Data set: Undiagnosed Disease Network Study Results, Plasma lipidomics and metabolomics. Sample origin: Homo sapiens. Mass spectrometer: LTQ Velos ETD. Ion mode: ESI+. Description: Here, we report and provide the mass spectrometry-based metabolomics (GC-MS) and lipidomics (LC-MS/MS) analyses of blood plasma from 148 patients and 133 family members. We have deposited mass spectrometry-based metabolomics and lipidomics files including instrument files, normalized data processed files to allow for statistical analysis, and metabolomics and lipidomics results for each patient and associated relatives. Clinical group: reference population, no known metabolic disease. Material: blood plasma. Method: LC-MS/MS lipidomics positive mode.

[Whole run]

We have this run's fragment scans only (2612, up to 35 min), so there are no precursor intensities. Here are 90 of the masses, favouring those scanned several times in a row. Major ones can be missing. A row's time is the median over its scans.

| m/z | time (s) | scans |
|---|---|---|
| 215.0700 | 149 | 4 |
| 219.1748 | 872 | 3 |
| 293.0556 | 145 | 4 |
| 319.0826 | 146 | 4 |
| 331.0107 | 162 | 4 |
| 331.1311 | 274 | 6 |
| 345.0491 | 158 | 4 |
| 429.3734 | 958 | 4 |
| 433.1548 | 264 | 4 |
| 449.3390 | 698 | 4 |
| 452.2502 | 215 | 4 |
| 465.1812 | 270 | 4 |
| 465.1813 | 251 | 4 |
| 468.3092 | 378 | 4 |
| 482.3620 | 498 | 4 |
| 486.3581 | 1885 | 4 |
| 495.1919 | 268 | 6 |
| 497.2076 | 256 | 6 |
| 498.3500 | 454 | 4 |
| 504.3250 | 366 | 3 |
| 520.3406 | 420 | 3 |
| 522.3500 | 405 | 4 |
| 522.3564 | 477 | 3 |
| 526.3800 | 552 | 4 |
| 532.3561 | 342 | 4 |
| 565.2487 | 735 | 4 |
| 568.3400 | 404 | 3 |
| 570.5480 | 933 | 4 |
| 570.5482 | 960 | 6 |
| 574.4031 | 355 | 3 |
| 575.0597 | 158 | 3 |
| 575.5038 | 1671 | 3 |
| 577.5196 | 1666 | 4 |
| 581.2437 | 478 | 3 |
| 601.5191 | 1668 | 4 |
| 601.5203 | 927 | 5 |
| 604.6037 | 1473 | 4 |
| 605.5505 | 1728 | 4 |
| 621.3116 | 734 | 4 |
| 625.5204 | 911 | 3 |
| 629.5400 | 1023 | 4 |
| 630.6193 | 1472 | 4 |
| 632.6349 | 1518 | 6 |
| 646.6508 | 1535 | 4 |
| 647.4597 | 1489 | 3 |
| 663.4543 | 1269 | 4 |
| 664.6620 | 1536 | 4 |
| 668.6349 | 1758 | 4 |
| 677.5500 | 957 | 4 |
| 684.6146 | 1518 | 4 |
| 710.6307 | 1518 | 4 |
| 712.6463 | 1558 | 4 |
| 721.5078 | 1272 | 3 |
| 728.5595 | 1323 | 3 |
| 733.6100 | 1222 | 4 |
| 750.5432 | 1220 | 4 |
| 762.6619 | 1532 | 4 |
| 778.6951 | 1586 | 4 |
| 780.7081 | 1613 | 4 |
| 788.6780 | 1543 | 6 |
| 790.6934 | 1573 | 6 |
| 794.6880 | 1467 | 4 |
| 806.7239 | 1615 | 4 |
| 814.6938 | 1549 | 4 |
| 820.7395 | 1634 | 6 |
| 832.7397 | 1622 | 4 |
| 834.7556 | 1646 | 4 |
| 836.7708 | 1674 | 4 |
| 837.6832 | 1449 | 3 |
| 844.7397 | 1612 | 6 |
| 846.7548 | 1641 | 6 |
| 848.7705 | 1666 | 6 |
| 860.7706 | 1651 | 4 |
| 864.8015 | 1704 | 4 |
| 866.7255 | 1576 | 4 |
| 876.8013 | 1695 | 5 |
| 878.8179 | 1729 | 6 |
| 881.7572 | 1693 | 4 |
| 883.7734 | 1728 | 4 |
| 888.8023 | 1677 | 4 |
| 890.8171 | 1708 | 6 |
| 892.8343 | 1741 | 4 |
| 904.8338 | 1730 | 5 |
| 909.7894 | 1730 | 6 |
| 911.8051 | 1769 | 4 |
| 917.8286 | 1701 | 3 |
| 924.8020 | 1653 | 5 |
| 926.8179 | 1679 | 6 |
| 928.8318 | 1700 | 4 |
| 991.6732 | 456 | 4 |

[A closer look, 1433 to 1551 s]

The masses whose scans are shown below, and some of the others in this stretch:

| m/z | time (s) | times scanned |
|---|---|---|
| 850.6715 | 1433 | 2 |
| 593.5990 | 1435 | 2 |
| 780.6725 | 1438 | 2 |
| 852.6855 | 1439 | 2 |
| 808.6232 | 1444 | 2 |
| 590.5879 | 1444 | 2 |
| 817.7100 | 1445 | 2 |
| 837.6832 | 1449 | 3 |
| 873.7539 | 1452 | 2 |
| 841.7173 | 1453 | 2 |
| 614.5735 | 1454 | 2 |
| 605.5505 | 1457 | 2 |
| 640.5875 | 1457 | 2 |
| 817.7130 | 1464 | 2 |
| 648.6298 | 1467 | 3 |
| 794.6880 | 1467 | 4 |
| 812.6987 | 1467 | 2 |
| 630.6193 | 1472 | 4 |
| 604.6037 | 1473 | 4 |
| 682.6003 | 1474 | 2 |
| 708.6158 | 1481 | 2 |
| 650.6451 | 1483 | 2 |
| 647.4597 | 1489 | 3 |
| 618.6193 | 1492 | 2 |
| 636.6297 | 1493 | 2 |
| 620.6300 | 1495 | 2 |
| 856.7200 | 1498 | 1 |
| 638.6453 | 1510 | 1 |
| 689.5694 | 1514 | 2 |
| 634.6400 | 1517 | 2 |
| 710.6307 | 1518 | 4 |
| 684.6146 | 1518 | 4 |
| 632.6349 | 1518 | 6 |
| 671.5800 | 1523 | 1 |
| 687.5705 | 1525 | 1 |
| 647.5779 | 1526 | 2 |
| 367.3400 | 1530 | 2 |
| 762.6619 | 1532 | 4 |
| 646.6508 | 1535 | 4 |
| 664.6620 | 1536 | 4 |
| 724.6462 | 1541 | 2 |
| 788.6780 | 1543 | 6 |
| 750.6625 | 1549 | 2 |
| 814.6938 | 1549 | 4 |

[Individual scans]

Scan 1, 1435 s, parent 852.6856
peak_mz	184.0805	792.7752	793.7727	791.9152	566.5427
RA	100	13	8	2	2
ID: Tentative composition C50H95NO7P+. This scan alone may not settle the call.

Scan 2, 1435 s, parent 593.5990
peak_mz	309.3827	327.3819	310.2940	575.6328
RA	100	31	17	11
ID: The ion is C38H77N2O2+. This scan alone may not settle the call. Some main peaks are unassigned, so the spectrum may be mixed.

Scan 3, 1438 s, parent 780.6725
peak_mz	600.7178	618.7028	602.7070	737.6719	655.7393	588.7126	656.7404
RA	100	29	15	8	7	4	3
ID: The ion is C47H90NO7+. This scan alone may not settle the call. Some main peaks are unassigned, so the spectrum may be mixed.

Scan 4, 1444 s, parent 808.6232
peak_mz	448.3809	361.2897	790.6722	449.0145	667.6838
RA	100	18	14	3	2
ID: The ion is C47H87NO7P+. (p = 0.97). Class: Glycerophospholipids. This scan alone may not settle the call.
Peak formulas, by exact mass:
m/z 361.2897 C27H37+
m/z 448.3809 C28H50NO3+

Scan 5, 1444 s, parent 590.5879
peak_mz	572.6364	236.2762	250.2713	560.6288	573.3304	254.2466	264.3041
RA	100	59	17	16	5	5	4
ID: The ion is C39H76NO2+. This scan alone may not settle the call. Some main peaks are unassigned, so the spectrum may be mixed.

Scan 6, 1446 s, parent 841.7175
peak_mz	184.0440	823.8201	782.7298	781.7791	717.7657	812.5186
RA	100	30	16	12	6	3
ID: Probably SM 44:2;O2, C49H97N2O6P, as [M+H]+. This scan alone may not settle the call. (p = 0.76)

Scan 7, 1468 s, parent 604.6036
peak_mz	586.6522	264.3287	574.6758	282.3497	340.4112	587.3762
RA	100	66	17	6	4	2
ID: The ion is C40H78NO2+. This scan alone may not settle the call. Some main peaks are unassigned, so the spectrum may be mixed.

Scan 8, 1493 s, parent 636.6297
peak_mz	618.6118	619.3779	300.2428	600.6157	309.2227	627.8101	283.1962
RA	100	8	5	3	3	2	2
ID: Likely inorganic or metal-containing ion. This scan alone may not settle the call. (p = 0.78)

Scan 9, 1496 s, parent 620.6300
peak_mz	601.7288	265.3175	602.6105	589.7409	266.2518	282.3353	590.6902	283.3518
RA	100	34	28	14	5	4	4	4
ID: Likely inorganic or metal-containing ion. This scan alone may not settle the call. (p = 0.78)

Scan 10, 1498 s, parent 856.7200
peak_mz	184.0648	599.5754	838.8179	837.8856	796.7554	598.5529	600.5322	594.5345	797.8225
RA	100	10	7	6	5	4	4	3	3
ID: Tentative composition C50H99NO7P+. This scan alone may not settle the call. (p = 0.73).
Peak formulas, by exact mass:
m/z 599.5754 C41H75O2+

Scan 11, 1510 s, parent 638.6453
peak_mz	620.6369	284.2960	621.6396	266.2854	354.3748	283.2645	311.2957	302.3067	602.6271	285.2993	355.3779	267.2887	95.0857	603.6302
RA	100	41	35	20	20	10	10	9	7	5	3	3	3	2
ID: Probably Cer 41:0;O2, C41H83NO3, as [M+H]+. (p = 0.80).
Peak formulas, by exact mass:
m/z 266.2854 C18H36N+
m/z 283.2645 C18H35O2+
m/z 284.2960 C18H38NO+
m/z 302.3067 C18H40NO2+
m/z 311.2957 C20H39O2+
m/z 354.3748 C23H48NO+
m/z 602.6271 C41H80NO+ (2 H2O lost)
m/z 620.6369 C41H82NO2+ (H2O lost)

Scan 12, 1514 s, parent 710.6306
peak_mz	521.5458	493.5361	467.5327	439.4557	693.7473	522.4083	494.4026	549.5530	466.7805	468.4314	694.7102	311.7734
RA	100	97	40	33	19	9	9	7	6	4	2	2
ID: The ion is C43H84NO6+. This scan alone may not settle the call.

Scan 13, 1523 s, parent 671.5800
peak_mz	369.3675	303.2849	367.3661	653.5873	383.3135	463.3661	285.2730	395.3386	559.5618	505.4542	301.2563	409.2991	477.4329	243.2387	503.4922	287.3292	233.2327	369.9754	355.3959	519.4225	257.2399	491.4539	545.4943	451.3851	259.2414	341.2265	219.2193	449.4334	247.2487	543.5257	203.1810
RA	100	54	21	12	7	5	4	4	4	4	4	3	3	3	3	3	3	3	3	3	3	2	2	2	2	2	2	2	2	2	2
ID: Tentative composition C47H75O2+. This scan alone may not settle the call. Some main peaks are unassigned, so the spectrum may be mixed.

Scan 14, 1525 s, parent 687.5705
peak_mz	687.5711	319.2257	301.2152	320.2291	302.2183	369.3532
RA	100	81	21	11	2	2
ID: Probably CE 18:2;O, C45H76O3, as [M+Na]+. (p = 0.82).
Peak formulas, by exact mass:
m/z 301.2152 C18H30NaO2+
m/z 319.2257 C18H32NaO3+
m/z 687.5711 C45H76NaO3+ precursor

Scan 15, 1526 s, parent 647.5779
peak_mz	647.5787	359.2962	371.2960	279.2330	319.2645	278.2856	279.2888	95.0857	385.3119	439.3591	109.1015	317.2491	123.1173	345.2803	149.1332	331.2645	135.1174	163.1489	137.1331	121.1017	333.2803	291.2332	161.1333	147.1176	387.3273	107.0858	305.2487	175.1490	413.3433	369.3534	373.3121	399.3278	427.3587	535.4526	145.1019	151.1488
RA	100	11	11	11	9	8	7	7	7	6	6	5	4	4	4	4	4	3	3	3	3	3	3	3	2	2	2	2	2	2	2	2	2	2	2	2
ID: A weak lead: CE 18:3, C45H74O2, [M+H]+. (p = 0.55).
Peak formulas, by exact mass:
m/z 95.0857 C7H11+
m/z 107.0858 C8H11+
m/z 109.1015 C8H13+
m/z 121.1017 C9H13+
m/z 123.1173 C9H15+
m/z 135.1174 C10H15+
m/z 137.1331 C10H17+
m/z 145.1019 C11H13+
m/z 147.1176 C11H15+
m/z 149.1332 C11H17+
m/z 151.1488 C11H19+
m/z 161.1333 C12H17+
m/z 163.1489 C12H19+
m/z 175.1490 C13H19+
m/z 279.2330 C18H31O2+
m/z 291.2332 C19H31O2+
m/z 305.2487 C20H33O2+
m/z 317.2491 C21H33O2+
m/z 319.2645 C21H35O2+
m/z 331.2645 C22H35O2+
m/z 333.2803 C22H37O2+
m/z 345.2803 C23H37O2+
m/z 359.2962 C24H39O2+
m/z 369.3534 C27H45+
m/z 371.2960 C25H39O2+
m/z 373.3121 C25H41O2+
m/z 385.3119 C26H41O2+
m/z 387.3273 C26H43O2+
m/z 399.3278 C27H43O2+
m/z 413.3433 C28H45O2+
m/z 427.3587 C29H47O2+
m/z 439.3591 C30H47O2+
m/z 535.4526 C37H59O2+ (C8H16 lost)
m/z 647.5787 C45H75O2+ precursor

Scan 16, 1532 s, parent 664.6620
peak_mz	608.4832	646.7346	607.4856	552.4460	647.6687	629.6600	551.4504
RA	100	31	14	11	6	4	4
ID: Tentative composition C43H86NO3+. This scan alone may not settle the call. Some main peaks are unassigned, so the spectrum may be mixed.

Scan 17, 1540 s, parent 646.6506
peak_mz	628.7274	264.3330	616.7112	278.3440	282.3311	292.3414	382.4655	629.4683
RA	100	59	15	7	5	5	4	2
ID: The ion is C43H84NO2+. This scan alone may not settle the call. Some main peaks are unassigned, so the spectrum may be mixed.

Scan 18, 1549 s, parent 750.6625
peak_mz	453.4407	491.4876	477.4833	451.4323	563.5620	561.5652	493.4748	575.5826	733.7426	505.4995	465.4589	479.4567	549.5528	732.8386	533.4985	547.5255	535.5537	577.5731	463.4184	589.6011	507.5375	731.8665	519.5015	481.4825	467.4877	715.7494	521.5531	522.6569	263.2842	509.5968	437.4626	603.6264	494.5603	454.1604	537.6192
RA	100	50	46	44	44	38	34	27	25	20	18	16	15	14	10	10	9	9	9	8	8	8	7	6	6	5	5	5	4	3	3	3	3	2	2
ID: The ion is C46H88NO6+. This scan alone may not settle the call.

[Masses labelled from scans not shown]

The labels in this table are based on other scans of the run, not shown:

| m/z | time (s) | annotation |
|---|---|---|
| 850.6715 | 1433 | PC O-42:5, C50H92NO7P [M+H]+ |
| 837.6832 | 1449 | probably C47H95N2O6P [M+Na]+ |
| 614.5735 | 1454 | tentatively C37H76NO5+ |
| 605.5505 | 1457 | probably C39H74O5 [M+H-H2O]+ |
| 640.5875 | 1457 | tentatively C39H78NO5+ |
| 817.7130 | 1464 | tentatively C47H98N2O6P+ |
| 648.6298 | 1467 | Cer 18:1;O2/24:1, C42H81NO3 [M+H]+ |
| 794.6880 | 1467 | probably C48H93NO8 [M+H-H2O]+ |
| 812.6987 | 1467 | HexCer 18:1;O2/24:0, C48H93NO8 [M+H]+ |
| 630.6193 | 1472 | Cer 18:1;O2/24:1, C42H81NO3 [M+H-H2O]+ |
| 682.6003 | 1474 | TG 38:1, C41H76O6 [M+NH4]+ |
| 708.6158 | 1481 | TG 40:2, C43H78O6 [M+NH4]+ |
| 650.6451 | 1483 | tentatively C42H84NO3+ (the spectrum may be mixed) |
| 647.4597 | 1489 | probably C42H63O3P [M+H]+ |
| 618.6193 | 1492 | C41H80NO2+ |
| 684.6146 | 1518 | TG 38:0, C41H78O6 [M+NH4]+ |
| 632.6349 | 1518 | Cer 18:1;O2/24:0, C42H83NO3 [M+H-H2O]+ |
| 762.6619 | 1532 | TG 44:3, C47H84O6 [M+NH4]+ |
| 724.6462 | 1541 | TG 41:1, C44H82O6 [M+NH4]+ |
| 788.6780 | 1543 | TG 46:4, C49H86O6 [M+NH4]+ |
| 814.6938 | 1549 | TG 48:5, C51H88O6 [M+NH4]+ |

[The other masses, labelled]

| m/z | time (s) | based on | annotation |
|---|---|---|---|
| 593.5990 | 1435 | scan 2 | probably C38H77N2O2+ (the spectrum may be mixed) |
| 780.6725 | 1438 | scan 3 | probably C47H90NO7+ (the spectrum may be mixed) |
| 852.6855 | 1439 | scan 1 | tentatively C50H95NO7P+ |
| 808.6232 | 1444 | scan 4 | probably C47H87NO7P+ |
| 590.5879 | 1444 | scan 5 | probably C39H76NO2+ (the spectrum may be mixed) |
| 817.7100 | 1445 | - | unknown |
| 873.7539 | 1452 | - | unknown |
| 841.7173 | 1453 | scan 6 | likely SM 44:2;O2, C49H97N2O6P [M+H]+ |
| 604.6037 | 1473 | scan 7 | probably C40H78NO2+ (the spectrum may be mixed) |
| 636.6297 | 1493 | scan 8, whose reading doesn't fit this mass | unknown |
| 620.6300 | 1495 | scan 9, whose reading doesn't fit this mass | unknown |
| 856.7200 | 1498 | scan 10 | tentatively C50H99NO7P+ |
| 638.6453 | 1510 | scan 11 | likely Cer 41:0;O2, C41H83NO3 [M+H]+ |
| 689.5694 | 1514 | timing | probably [M+Na]+ of the molecule that gives 684.6146 (TG 38:0) |
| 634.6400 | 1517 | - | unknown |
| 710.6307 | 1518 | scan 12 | probably C43H84NO6+ |
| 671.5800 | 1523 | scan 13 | tentatively C47H75O2+ (the spectrum may be mixed) |
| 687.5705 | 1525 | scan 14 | likely CE 18:2;O, C45H76O3 [M+Na]+ |
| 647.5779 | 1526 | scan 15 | tentatively CE 18:3, C45H74O2 [M+H]+ |
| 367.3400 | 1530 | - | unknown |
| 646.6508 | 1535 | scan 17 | probably C43H84NO2+ (the spectrum may be mixed) |
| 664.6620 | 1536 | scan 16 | tentatively C43H86NO3+ (the spectrum may be mixed) |
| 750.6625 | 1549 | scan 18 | probably C46H88NO6+ |

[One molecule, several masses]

- At 1518 s, 2 masses probably come from one molecule, TG 38:0 (C41H78O6): 684.6146 [M+NH4]+ and 689.5694 [M+Na]+.